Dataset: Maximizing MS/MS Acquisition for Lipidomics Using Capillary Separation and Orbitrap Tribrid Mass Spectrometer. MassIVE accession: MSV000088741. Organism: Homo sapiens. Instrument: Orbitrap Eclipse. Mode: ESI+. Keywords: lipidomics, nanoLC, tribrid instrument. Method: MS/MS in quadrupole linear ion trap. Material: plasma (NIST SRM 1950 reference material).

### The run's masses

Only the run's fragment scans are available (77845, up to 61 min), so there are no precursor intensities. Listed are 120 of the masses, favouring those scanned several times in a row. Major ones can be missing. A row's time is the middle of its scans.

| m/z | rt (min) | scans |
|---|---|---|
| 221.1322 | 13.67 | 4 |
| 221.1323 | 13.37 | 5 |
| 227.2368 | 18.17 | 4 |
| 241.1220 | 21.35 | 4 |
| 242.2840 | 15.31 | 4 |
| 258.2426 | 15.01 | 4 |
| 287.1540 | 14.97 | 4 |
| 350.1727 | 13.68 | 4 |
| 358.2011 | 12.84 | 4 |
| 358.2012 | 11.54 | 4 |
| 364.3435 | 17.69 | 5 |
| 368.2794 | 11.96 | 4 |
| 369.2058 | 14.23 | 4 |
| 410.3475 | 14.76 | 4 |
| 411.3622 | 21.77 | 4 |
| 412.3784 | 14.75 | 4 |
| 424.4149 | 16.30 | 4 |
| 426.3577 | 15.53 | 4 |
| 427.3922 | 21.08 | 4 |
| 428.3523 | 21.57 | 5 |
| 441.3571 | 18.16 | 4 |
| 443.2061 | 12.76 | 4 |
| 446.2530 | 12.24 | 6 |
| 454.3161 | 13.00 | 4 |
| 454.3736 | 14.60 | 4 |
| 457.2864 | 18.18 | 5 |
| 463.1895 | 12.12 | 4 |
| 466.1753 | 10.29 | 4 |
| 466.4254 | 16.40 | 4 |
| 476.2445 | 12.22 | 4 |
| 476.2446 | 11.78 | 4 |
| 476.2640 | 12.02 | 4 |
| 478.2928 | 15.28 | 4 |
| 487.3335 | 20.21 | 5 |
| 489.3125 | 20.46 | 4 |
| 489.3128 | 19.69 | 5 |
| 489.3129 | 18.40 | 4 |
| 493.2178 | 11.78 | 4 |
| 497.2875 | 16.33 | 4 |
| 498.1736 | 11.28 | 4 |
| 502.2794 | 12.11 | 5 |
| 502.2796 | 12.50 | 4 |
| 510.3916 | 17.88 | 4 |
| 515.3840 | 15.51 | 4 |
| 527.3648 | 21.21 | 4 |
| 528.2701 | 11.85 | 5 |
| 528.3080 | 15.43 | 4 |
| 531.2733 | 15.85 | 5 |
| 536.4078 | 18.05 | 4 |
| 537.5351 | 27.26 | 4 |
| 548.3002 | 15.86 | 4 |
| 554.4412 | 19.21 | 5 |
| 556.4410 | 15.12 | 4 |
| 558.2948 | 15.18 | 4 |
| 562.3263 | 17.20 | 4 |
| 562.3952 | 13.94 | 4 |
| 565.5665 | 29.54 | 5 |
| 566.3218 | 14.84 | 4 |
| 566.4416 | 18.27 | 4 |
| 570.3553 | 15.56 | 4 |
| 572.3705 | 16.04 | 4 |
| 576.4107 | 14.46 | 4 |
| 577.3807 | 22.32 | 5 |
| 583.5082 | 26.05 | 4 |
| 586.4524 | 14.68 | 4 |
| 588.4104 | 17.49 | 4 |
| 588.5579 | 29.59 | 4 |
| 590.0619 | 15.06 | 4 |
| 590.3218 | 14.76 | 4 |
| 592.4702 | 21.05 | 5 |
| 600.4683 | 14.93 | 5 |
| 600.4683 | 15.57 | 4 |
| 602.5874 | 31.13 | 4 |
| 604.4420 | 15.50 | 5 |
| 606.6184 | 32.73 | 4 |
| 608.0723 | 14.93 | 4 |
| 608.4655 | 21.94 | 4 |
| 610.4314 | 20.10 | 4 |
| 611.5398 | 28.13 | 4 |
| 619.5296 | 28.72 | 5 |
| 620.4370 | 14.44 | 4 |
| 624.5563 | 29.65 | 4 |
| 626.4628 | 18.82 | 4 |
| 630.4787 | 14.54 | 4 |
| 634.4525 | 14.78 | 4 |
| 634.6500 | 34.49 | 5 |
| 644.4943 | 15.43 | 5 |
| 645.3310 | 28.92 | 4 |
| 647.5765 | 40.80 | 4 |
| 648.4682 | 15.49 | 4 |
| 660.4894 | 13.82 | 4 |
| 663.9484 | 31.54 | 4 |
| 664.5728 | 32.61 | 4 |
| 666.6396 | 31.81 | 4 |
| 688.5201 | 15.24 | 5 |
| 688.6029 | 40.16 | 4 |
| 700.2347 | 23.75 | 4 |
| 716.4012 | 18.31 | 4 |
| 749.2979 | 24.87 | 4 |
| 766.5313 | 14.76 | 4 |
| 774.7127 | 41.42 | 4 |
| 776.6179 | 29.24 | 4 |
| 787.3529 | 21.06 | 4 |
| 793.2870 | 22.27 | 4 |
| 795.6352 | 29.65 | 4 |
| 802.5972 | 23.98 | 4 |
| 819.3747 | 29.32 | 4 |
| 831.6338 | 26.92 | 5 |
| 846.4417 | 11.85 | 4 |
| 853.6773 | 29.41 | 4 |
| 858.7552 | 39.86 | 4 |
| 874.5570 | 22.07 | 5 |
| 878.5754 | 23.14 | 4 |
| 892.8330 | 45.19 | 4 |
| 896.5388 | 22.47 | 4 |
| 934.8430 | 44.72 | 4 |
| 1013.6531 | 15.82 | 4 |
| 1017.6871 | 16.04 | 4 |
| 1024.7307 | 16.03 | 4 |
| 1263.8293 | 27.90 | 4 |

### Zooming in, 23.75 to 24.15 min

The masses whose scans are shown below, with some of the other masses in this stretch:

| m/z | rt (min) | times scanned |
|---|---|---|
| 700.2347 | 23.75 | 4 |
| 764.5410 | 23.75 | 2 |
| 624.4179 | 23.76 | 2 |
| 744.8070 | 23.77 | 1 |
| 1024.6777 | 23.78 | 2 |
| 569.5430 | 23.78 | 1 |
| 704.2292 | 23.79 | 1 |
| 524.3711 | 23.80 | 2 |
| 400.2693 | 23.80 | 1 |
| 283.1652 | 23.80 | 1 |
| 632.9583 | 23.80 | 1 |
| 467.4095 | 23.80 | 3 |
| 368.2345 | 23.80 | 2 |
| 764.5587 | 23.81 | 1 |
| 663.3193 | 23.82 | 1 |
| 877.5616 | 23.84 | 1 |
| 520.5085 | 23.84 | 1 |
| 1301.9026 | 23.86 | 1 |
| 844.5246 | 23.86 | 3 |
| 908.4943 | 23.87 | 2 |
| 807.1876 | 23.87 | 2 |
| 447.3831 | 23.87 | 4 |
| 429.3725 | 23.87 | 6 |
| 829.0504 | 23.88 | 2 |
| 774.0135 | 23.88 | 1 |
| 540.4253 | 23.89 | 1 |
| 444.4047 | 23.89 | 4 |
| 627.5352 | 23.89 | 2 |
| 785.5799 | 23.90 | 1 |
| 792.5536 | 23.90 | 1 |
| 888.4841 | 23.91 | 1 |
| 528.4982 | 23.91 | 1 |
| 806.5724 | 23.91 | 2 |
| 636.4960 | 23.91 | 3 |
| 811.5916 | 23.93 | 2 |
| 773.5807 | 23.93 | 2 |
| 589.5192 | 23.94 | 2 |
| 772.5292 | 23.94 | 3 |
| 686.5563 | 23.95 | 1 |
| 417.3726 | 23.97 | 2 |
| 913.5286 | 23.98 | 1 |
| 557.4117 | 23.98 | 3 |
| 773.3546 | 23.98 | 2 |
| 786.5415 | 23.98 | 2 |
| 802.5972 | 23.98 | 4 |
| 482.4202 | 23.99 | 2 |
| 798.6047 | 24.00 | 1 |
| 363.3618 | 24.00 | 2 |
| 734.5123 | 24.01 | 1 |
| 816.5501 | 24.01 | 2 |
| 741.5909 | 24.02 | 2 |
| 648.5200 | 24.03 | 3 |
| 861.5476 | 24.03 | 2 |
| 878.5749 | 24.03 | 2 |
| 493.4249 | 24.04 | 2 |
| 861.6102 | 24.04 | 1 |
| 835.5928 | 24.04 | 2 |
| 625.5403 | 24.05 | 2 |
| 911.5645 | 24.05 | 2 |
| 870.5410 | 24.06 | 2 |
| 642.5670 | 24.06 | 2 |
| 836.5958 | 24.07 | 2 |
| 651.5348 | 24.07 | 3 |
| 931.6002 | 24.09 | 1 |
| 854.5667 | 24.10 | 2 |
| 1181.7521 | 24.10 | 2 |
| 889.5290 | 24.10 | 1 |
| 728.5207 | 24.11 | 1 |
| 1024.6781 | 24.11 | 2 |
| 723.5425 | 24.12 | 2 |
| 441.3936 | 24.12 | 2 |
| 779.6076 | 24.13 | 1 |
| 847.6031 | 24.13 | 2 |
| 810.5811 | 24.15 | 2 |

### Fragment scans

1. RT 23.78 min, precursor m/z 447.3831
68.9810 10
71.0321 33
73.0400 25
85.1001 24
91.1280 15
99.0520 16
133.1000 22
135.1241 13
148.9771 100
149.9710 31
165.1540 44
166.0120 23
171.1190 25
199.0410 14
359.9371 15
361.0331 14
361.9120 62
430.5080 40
Best ion formula, uncertain: C29H51O3+. Some main peaks are unassigned, so the spectrum may be mixed.

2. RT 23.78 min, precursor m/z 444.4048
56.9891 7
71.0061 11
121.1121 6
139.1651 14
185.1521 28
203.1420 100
Ion formula C26H54NO4+; adduct and structure open. This ion alone may not settle the call.

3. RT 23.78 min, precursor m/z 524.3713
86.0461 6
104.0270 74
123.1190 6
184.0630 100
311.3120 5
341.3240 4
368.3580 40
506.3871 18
Best ion formula, uncertain: C26H55NO7P+. A better scan would help confirm this.

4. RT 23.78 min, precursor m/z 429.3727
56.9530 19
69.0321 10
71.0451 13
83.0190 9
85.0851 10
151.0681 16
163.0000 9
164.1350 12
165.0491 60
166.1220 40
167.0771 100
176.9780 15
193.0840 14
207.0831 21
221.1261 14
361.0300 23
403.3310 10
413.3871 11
Ion formula C29H49O2+; adduct and structure open. A better scan would help confirm this. Some main peaks are unassigned, so the spectrum may be mixed.

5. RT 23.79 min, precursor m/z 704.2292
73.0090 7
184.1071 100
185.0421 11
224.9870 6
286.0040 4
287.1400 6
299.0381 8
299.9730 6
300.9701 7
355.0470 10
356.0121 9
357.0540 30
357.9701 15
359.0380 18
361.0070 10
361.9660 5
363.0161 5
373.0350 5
Ranked ion formulas (unconfirmed): C28H44NNaO16P+ 0.13. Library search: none.

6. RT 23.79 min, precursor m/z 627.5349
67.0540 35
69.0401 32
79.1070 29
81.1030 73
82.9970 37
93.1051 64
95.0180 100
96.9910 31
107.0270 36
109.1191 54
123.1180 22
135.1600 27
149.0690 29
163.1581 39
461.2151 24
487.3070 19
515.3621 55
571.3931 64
Best ion formula, uncertain: C41H71O4+.

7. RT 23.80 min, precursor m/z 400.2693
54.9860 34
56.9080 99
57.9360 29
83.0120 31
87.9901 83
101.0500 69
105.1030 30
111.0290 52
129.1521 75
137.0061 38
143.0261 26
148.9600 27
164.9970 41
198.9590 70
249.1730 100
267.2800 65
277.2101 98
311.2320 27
Assigned product ions: 111.0290 C2H7O5+, 83.0120 C4H3O2+. Best ion formula, uncertain: C21H38NO6+. Some main peaks are unassigned, so the spectrum may be mixed.

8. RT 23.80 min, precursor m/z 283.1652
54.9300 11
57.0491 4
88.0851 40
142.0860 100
Best ion formula, uncertain: C14H23N2O4+. A better scan would help confirm this.

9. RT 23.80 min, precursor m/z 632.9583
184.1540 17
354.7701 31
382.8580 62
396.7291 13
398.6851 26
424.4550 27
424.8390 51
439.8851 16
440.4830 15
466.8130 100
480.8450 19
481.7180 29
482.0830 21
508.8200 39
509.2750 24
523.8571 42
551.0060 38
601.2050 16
Reads as inorganic or metal-containing ion.

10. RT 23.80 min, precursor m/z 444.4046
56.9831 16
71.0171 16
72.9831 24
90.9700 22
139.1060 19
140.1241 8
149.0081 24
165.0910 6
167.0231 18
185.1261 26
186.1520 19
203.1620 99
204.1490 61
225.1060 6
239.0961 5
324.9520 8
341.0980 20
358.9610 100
Ion formula C26H54NO4+; adduct and structure open. A better scan would help confirm this. Some main peaks are unassigned, so the spectrum may be mixed.

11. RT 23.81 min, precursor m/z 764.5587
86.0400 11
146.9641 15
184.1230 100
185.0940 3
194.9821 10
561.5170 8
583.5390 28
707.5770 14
Best ion formula, uncertain: C44H79NO7P+.

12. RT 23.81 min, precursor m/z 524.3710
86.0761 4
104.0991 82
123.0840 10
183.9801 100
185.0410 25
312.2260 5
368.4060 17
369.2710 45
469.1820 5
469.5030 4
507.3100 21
Best ion formula, uncertain: C26H55NO7P+. A better scan would help confirm this. Some main peaks are unassigned, so the spectrum may be mixed.

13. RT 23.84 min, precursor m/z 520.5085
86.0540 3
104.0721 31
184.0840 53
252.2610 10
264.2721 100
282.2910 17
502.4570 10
Best ion formula, uncertain: C34H66NO2+. Some main peaks are unassigned, so the spectrum may be mixed.

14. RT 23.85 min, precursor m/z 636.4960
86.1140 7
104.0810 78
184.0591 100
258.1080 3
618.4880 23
Ion formula C34H71NO7P+; adduct and structure open. A better scan would help confirm this.

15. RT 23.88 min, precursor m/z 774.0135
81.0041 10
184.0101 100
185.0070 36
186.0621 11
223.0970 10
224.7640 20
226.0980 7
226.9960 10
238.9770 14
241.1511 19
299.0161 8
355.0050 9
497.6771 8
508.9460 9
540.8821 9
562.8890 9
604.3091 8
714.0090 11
Fragments: 714.0090 C27H17ClN7O11S2+, 186.0621 C5H8N5O3+. Best ion formula, uncertain: C29H21ClN7O11S3+.
Possible structures for C29H20ClN7O11S3 [M+H]+ (probability):
- Cibacron Blue, Nc1c(S(=O)(=O)O)cc(Nc2ccc(Nc3nc(Cl)nc(Nc4ccccc4S(=O)(=O)O)n3)c(S(=O)(=O)O)c2)c2c1C(=O)c1ccccc1C2=O (0.23)
- Reactive Blue 2, Nc1c(S(=O)(=O)O)cc(Nc2ccc(Nc3nc(Cl)nc(Nc4cccc(S(=O)(=O)O)c4)n3)c(S(=O)(=O)O)c2)c2c1C(=O)c1ccccc1C2=O (0.04)
- none of these (0.73)

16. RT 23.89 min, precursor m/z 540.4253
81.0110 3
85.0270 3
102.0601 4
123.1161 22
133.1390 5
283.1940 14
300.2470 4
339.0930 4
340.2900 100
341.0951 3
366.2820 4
Best ion formula, uncertain: C31H58NO6+.

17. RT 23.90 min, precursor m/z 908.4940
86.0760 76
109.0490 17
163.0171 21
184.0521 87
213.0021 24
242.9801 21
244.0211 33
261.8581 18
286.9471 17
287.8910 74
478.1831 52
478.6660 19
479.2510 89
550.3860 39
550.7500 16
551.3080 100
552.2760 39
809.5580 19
No confident formula. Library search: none.

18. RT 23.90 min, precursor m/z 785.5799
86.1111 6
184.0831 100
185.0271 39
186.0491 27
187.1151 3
A weak lead: PE 38:4, C43H78NO8P, [M+NH4]+.

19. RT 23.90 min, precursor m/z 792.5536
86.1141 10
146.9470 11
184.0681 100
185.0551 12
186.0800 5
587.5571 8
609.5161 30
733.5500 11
Fragment formulas: 733.5500 C44H78O6P+, 146.9470 C3O5P+. Best ion formula, uncertain: C45H79NO8P+. Some main peaks are unassigned, so the spectrum may be mixed.

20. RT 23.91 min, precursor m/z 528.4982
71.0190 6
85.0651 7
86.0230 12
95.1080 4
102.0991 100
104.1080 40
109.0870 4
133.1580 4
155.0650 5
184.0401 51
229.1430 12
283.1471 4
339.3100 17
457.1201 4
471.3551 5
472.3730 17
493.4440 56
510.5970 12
No confident formula. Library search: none.

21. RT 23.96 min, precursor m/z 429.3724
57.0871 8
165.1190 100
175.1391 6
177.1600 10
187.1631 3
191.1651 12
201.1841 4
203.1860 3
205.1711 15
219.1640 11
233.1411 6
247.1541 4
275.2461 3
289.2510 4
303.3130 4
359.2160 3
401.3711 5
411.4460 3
Ion formula C29H49O2+; adduct and structure open. A better scan would help confirm this. Some main peaks are unassigned, so the spectrum may be mixed.

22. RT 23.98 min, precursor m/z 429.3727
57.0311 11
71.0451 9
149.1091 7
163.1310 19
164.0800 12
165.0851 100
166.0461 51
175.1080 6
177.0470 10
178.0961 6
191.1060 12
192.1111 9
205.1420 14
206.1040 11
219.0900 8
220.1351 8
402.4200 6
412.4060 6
Best ion formula, uncertain: C29H49O2+. Some main peaks are unassigned, so the spectrum may be mixed.

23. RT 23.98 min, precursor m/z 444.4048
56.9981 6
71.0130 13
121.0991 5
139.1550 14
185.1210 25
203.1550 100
Ion formula C26H54NO4+; adduct and structure open. A better scan would help confirm this. Some main peaks are unassigned, so the spectrum may be mixed.

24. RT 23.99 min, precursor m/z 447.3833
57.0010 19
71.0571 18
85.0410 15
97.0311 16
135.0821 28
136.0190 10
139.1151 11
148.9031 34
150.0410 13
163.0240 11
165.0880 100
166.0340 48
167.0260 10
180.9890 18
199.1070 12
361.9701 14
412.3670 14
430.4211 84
Best ion formula, uncertain: C29H51O3+. Some main peaks are unassigned, so the spectrum may be mixed.

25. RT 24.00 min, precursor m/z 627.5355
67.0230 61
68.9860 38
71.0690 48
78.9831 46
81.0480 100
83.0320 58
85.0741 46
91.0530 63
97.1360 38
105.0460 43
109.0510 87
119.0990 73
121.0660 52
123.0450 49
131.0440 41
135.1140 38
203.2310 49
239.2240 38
Best ion formula, uncertain: C41H71O4+. A better scan would help confirm this.

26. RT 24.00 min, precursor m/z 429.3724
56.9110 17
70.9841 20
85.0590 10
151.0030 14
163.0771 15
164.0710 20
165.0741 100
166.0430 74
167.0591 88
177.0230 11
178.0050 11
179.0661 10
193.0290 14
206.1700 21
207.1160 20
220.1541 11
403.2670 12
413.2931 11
Ion formula C29H49O2+; adduct and structure open. A better scan would help confirm this. Some main peaks are unassigned, so the spectrum may be mixed.

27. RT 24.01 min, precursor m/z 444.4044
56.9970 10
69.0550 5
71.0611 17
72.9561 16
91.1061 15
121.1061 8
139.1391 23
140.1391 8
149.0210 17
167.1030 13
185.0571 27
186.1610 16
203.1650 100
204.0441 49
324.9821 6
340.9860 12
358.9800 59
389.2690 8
Best ion formula, uncertain: C26H54NO4+. Some main peaks are unassigned, so the spectrum may be mixed.

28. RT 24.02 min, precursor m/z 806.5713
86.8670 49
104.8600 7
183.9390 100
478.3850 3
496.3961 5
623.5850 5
Best ion formula, uncertain: C46H81NO8P+. This ion alone may not settle the call.

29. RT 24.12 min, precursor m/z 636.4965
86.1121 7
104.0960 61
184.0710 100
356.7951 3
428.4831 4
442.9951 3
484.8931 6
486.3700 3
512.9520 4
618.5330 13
Best ion formula, uncertain: C34H71NO7P+.

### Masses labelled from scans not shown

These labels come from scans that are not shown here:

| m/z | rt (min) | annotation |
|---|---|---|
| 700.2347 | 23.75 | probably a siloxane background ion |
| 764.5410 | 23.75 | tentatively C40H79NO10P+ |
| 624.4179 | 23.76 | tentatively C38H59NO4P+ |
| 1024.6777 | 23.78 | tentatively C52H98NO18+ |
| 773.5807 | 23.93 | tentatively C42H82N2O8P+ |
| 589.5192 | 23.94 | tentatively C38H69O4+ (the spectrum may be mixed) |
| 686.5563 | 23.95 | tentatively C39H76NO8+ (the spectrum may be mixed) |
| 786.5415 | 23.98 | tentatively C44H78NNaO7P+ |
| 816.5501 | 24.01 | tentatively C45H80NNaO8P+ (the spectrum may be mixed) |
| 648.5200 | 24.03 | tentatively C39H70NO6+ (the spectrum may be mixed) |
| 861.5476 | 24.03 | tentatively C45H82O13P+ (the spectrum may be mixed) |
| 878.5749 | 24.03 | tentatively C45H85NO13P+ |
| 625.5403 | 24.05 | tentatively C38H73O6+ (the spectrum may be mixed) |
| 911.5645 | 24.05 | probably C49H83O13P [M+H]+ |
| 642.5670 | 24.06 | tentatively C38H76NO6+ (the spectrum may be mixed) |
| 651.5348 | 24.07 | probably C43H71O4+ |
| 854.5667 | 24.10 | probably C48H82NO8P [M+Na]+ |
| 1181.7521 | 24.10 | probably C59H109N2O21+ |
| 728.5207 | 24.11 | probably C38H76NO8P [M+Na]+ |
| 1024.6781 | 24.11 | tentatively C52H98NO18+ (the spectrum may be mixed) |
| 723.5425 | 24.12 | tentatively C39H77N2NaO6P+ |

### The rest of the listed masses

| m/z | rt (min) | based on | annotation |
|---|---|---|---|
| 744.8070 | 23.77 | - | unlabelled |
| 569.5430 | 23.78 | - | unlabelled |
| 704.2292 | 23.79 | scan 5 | unlabelled |
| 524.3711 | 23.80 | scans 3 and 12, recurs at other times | tentatively C26H55NO7P+ (perhaps background, or a peak's tail) |
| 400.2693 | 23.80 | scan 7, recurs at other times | tentatively C21H38NO6+ (the spectrum may be mixed) (perhaps background, or a peak's tail) |
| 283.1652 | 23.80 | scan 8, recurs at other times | tentatively C14H23N2O4+ (perhaps background, or a peak's tail) |
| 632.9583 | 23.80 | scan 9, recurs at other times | probably an inorganic or metal-containing ion (perhaps background, or a peak's tail) |
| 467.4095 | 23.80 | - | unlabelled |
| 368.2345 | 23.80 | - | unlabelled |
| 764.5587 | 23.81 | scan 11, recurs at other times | tentatively C44H79NO7P+ (perhaps background, or a peak's tail) |
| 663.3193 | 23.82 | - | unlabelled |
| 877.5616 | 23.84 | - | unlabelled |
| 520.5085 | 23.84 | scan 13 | tentatively C34H66NO2+ (the spectrum may be mixed) |
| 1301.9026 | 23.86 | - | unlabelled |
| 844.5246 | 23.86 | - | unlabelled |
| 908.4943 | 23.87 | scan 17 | unlabelled |
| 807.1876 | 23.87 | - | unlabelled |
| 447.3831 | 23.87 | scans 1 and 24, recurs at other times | tentatively C29H51O3+ (the spectrum may be mixed) (perhaps background, or a peak's tail) |
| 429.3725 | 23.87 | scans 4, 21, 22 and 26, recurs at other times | probably C29H49O2+ (the spectrum may be mixed) (perhaps background, or a peak's tail) |
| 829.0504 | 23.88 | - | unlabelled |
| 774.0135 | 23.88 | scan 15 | tentatively C29H21ClN7O11S3+ |
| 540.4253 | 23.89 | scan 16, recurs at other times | tentatively C31H58NO6+ (perhaps background, or a peak's tail) |
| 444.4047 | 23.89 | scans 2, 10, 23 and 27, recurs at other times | probably C26H54NO4+ (perhaps background, or a peak's tail) |
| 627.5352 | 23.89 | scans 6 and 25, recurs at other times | tentatively C41H71O4+ (perhaps background, or a peak's tail) |
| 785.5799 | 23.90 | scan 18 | tentatively PE 38:4, C43H78NO8P [M+NH4]+ |
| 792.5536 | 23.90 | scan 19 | tentatively C45H79NO8P+ (the spectrum may be mixed) |
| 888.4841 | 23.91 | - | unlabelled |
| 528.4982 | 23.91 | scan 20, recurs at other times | unlabelled (perhaps background, or a peak's tail) |
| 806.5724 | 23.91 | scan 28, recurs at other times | tentatively C46H81NO8P+ (perhaps background, or a peak's tail) |
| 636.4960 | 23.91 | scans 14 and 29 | probably C34H71NO7P+ |
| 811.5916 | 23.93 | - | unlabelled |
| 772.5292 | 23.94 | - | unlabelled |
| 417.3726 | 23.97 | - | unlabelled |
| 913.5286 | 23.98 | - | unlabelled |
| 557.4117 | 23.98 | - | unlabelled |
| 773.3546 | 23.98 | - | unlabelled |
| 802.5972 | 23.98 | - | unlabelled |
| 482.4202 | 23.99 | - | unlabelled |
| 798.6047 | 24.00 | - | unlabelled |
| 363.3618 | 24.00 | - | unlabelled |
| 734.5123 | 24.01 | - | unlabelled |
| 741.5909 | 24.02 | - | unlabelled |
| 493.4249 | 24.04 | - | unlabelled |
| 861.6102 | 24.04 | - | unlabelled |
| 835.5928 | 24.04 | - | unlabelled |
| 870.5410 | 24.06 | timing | probably [M+K]+ of the molecule that gives 854.5667 (C48H82NO8P) |
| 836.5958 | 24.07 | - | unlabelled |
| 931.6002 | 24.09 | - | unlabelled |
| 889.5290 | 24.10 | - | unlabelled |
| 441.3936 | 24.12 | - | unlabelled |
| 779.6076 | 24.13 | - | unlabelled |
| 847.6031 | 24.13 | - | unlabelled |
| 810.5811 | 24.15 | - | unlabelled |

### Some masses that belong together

- At 24.10 min, 2 masses probably come from one molecule, C48H82NO8P: 854.5667 [M+Na]+ and 870.5410 [M+K]+.